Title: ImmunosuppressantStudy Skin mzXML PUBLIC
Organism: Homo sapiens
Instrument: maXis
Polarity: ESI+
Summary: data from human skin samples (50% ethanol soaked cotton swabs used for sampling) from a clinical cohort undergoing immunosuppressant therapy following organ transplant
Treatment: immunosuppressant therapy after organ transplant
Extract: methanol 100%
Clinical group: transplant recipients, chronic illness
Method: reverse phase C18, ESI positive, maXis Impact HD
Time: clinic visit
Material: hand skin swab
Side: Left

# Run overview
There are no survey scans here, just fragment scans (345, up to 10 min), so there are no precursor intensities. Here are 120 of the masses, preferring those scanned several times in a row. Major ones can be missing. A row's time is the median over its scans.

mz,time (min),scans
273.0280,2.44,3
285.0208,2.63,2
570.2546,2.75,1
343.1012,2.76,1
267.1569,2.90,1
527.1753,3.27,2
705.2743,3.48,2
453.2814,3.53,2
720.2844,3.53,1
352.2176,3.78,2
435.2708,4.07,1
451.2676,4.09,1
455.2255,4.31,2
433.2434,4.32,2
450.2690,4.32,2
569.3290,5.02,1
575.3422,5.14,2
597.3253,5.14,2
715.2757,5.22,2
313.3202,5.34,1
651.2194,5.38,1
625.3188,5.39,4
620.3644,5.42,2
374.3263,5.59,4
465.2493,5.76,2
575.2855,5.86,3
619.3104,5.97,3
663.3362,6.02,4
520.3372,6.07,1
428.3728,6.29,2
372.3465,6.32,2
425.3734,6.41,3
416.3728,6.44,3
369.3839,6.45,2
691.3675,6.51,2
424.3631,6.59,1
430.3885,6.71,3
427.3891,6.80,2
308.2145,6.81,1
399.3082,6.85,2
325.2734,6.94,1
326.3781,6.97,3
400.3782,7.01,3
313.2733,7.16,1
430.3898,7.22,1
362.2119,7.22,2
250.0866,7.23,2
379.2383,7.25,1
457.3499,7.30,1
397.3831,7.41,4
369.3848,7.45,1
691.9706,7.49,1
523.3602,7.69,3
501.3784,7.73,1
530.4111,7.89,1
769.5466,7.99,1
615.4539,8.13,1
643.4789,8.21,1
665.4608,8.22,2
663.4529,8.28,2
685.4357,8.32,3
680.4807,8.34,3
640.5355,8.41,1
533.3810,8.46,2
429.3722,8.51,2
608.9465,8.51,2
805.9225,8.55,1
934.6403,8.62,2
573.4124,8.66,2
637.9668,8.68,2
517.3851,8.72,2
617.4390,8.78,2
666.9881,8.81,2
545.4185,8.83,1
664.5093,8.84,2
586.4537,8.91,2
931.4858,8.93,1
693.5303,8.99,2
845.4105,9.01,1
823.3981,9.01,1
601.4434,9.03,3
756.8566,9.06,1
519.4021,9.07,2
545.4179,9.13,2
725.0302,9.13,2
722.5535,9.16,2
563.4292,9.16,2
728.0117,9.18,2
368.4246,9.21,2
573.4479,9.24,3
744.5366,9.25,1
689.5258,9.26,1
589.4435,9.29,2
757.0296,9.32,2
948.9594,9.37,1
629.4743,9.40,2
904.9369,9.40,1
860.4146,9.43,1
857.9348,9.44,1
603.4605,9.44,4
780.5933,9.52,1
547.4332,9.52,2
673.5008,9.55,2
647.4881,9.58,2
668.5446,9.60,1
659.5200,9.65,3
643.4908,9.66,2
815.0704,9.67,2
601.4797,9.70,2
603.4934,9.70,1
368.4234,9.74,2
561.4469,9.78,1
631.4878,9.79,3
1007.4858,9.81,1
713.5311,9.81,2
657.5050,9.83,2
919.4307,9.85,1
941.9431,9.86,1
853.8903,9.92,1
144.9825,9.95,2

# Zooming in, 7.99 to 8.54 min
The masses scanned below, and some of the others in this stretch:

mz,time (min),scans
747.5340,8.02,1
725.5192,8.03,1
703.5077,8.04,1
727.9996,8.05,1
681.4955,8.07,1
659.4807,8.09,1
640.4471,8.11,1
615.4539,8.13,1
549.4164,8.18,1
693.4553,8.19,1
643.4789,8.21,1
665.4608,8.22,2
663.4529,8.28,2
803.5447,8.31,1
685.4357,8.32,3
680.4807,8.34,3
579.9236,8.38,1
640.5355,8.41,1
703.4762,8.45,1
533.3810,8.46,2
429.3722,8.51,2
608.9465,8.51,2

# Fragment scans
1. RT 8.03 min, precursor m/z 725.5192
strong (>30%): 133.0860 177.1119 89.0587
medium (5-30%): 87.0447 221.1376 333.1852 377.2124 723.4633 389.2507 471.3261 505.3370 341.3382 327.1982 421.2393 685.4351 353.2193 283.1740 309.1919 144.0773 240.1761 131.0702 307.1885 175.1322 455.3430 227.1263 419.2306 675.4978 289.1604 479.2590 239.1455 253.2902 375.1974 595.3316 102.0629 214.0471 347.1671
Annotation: By mass alone: 89.0587 C4H9O2+, 87.0447 C4H7O2+. Commonly read as 89.0587 (polyethylene glycol unit), though other structures fit. No confident formula. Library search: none.

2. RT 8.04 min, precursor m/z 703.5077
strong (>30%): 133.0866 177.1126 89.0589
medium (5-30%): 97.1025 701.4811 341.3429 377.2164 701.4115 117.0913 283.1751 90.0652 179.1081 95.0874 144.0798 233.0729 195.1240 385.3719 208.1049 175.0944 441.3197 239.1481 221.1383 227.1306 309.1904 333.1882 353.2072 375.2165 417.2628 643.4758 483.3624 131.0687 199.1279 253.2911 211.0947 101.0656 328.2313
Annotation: By mass alone: 133.0866 C6H13O3+, 89.0589 C4H9O2+. Commonly read as 133.0866 (polyethylene glycol unit), 89.0589 (polyethylene glycol unit), though other structures fit. No confident formula. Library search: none.

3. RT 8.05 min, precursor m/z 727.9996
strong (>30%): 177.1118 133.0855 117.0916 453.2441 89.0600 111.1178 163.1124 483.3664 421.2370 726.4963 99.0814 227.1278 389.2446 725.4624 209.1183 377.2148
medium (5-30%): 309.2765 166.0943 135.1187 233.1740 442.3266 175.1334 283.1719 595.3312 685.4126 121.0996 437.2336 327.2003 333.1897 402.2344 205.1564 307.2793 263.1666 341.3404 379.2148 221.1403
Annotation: By mass alone: 163.1124 C11H15O+, 117.0916 C6H13O2+, 111.1178 C8H15+, 99.0814 C6H11O+, 89.0600 C4H9O2+. Commonly read as 89.0600 (polyethylene glycol unit), though other structures fit. No confident formula. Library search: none.

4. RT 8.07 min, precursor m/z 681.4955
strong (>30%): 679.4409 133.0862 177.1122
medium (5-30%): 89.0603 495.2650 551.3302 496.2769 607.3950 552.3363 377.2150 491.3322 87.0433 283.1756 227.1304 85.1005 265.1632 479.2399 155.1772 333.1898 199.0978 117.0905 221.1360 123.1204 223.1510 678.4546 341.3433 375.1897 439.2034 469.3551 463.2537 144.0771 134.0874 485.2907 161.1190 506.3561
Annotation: By mass alone: 89.0603 C4H9O2+, 87.0433 C4H7O2+, 85.1005 C6H13+. Commonly read as 89.0603 (polyethylene glycol unit), though other structures fit. No confident formula. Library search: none.

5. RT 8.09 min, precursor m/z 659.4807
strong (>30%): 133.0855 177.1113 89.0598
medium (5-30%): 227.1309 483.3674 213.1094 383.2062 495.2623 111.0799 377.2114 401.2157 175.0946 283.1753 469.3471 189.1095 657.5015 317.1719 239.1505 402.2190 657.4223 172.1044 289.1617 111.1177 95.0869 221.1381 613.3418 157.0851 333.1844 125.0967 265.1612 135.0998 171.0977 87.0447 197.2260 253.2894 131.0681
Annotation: By mass alone: 125.0967 C8H13O+, 111.1177 C8H15+, 89.0598 C4H9O2+, 87.0447 C4H7O2+. Commonly read as 89.0598 (polyethylene glycol unit), though other structures fit. No confident formula. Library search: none.

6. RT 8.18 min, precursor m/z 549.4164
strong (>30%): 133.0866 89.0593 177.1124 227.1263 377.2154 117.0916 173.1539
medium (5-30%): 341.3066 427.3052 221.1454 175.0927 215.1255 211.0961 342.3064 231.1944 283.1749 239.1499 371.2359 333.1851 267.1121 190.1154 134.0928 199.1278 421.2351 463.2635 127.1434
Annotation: Best ion formula, uncertain: C33H57O6+. A better scan would help confirm this.
Assigned peaks:
117.0916 C6H13O2+
173.1539 C10H21O2+
211.0961 C11H15O4+
231.1944 C13H27O3+
239.1499 C10H23O6+
341.3066 C21H41O3+
427.3052 C24H43O6+

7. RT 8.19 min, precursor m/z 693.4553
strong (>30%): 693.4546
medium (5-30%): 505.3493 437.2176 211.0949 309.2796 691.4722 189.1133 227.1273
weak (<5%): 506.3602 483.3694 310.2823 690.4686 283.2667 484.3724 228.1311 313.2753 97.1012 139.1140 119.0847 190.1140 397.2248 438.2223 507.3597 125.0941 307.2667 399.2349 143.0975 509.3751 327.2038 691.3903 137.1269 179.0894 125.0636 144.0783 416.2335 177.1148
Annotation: Best ion formula, uncertain: C37H66NaO10+.
Assigned peaks:
97.1012 C7H13+
119.0847 C9H11+
125.0941 C6H14NaO+
189.1133 C9H17O4+
211.0949 C9H16NaO4+
227.1273 C12H19O4+
309.2796 C20H37O2+
313.2753 C19H37O3+
397.2248 C21H33O7+
399.2349 C19H36NaO7+
437.2176 C21H34NaO8+
483.3694 C28H51O6+
693.4546 precursor

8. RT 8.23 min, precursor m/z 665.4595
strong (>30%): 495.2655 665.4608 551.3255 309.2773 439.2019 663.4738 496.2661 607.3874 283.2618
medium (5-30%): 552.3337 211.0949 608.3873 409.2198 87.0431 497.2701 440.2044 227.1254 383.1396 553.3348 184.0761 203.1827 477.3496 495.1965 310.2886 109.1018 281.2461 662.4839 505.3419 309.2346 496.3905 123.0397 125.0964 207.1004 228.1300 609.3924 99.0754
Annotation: The ion is C36H66NaO9+. A better scan would help confirm this.

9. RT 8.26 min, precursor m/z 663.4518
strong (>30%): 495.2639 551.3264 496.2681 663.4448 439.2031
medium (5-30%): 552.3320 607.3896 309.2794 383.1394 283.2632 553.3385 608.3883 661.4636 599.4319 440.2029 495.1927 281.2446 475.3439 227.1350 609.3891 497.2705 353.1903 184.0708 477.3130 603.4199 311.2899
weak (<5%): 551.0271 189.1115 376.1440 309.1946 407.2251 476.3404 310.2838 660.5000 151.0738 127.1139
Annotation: Likely Tris(2,4-di-tert-butylphenyl)phosphate, CC(C)(C)c1ccc(OP(=O)(Oc2ccc(C(C)(C)C)cc2C(C)(C)C)Oc2ccc(C(C)(C)C)cc2C(C)(C)C)c(C(C)(C)C)c1 (C42H63O4P, [M+H]+). Class: Organic phosphoric acids and derivatives.
Assigned peaks:
353.1903 C26H25O+
383.1394 C22H24O4P+
439.2031 C26H32O4P+
477.3130 C28H46O4P+
495.2639 C30H40O4P+
551.3264 C34H48O4P+
607.3896 C38H56O4P+ (loss of C4H8)
Ranked candidates for C42H63O4P [M+H]+:
Tris(2,4-di-tert-butylphenyl)phosphate, CC(C)(C)c1ccc(OP(=O)(Oc2ccc(C(C)(C)C)cc2C(C)(C)C)Oc2ccc(C(C)(C)C)cc2C(C)(C)C)c(C(C)(C)C)c1 (80%)
none of these (20%)

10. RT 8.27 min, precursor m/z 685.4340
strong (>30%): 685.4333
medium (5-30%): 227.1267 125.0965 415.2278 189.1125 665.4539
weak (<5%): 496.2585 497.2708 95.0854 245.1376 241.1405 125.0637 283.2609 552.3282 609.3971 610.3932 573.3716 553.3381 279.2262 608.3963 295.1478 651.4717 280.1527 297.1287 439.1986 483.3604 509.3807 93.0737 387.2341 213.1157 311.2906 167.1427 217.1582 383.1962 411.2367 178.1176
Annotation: Comes out with scan 9, and the two masses fit one molecule, C42H63O4P, as [M+H]+ there and [M+Na]+ here. That would make the ion C42H63NaO4P+.

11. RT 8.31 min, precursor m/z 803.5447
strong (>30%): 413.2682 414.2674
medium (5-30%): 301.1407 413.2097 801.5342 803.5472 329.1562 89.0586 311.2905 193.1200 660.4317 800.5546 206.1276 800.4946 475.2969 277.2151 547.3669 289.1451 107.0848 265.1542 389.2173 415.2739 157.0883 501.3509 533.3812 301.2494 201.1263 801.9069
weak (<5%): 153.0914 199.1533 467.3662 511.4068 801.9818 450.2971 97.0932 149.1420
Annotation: Best ion formula, uncertain: C48H76NaO8+.
Assigned peaks:
107.0848 C8H11+
153.0914 C9H13O2+
193.1200 C10H18NaO2+
289.1451 C17H21O4+
301.1407 C16H22NaO4+
301.2494 C19H34NaO+
329.1562 C14H26NaO7+
389.2173 C19H33O8+
803.5472 precursor

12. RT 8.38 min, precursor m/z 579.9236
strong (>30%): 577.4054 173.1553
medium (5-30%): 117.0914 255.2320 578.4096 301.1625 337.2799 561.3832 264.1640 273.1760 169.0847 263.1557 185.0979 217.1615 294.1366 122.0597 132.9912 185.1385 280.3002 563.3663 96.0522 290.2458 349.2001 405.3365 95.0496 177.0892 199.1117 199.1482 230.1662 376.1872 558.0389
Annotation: By mass alone: 117.0914 C6H13O2+, 95.0496 C6H7O+. No confident formula. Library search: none.

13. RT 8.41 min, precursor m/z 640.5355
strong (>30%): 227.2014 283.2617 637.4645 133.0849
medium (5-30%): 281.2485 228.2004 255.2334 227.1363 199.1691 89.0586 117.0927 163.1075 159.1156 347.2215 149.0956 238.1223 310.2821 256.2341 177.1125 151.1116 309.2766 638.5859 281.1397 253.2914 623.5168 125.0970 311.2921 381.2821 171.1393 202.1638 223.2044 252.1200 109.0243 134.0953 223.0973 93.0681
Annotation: Best ion formula, uncertain: C34H74NO9+.

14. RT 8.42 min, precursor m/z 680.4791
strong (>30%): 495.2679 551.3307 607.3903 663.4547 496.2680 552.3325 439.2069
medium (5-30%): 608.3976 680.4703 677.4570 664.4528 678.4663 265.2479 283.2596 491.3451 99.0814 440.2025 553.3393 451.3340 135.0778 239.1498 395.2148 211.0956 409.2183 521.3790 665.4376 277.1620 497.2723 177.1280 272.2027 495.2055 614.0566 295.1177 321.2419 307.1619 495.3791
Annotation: Appears at about the same time as scan 9, and the two masses fit one molecule, C42H63O4P, as [M+H]+ there and [M+NH4]+ here. So this ion is probably C42H67NO4P+.
Assigned peaks:
99.0814 C6H11O+
177.1280 C12H17O+
272.2027 C18H26NO+
451.3340 C27H48O3P+
495.2679 C30H40O4P+
551.3307 C34H48O4P+
607.3903 C38H56O4P+ (loss of C4H11N)
608.3976 C38H57O4P+•
663.4547 C42H64O4P+ (loss of NH3)
664.4528 C41H63NO4P+ (loss of CH4)

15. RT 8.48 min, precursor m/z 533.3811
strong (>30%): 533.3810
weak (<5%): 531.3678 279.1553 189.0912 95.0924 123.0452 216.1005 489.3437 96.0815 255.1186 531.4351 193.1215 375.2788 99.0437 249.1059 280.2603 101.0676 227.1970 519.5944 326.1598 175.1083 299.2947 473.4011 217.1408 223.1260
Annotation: Best ion formula, uncertain: C30H54NaO6+. Another ion of the same compound would help confirm this.

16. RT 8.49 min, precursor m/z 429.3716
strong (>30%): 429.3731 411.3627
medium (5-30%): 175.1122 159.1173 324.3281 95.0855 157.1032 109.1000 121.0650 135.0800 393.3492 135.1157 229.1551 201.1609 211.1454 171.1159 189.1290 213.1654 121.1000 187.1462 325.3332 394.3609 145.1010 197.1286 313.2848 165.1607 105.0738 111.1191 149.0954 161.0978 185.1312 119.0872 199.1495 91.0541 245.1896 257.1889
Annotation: The ion is C29H49O2+. A better scan would help confirm this.
Assigned peaks:
91.0541 C7H7+
95.0855 C7H11+
121.0650 C8H9O+
135.0800 C9H11O+
145.1010 C11H13+
149.0954 C10H13O+
159.1173 C12H15+
171.1159 C13H15+
175.1122 C12H15O+
199.1495 C15H19+
245.1896 C17H25O+
257.1889 C18H25O+
393.3492 C29H45+ (loss of 2 H2O)
394.3609 C29H46+•
411.3627 C29H47O+ (loss of H2O)
429.3731 precursor

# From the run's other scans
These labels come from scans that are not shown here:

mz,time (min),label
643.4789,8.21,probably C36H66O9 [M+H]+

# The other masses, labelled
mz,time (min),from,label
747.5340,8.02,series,"probably a PEG-type polymer or detergent, in a series with steps of C2H4O"
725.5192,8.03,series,"probably a PEG-type polymer or detergent, in a series with steps of C2H4O"
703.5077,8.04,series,"probably a PEG-type polymer or detergent, in a series with steps of C2H4O"
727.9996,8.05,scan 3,unassigned
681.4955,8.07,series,"probably a PEG-type polymer or detergent, in a series with steps of C2H4O"
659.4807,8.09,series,"probably a PEG-type polymer or detergent, in a series with steps of C2H4O"
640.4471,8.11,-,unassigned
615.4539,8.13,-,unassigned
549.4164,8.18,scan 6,tentatively C33H57O6+
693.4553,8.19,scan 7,tentatively C37H66NaO10+
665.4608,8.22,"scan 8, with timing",probably [M+Na]+ of the molecule that gives 643.4789 (C36H66O9)
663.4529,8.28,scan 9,"likely Tris(2,4-di-tert-butylphenyl)phosphate, C42H63O4P [M+H]+, usually a lab contaminant"
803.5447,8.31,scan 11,tentatively C48H76NaO8+
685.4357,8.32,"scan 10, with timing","probably [M+Na]+ of the molecule that gives 663.4529 (likely Tris(2,4-di-tert-butylphenyl)phosphate), usually a lab contaminant"
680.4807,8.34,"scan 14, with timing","probably [M+NH4]+ of the molecule that gives 663.4529 (likely Tris(2,4-di-tert-butylphenyl)phosphate), usually a lab contaminant"
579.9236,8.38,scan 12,unassigned
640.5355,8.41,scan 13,tentatively C34H74NO9+
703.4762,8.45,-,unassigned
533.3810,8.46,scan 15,tentatively C30H54NaO6+
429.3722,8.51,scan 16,probably C29H49O2+
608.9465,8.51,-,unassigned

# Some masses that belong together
- At 8.21 min, 2 masses probably come from one molecule, C36H66O9: 643.4789 [M+H]+ and 665.4608 [M+Na]+.
- At 8.28 min, 3 masses probably come from one molecule, likely Tris(2,4-di-tert-butylphenyl)phosphate (C42H63O4P), usually a lab contaminant: 663.4529 [M+H]+, 685.4357 [M+Na]+ and 680.4807 [M+NH4]+.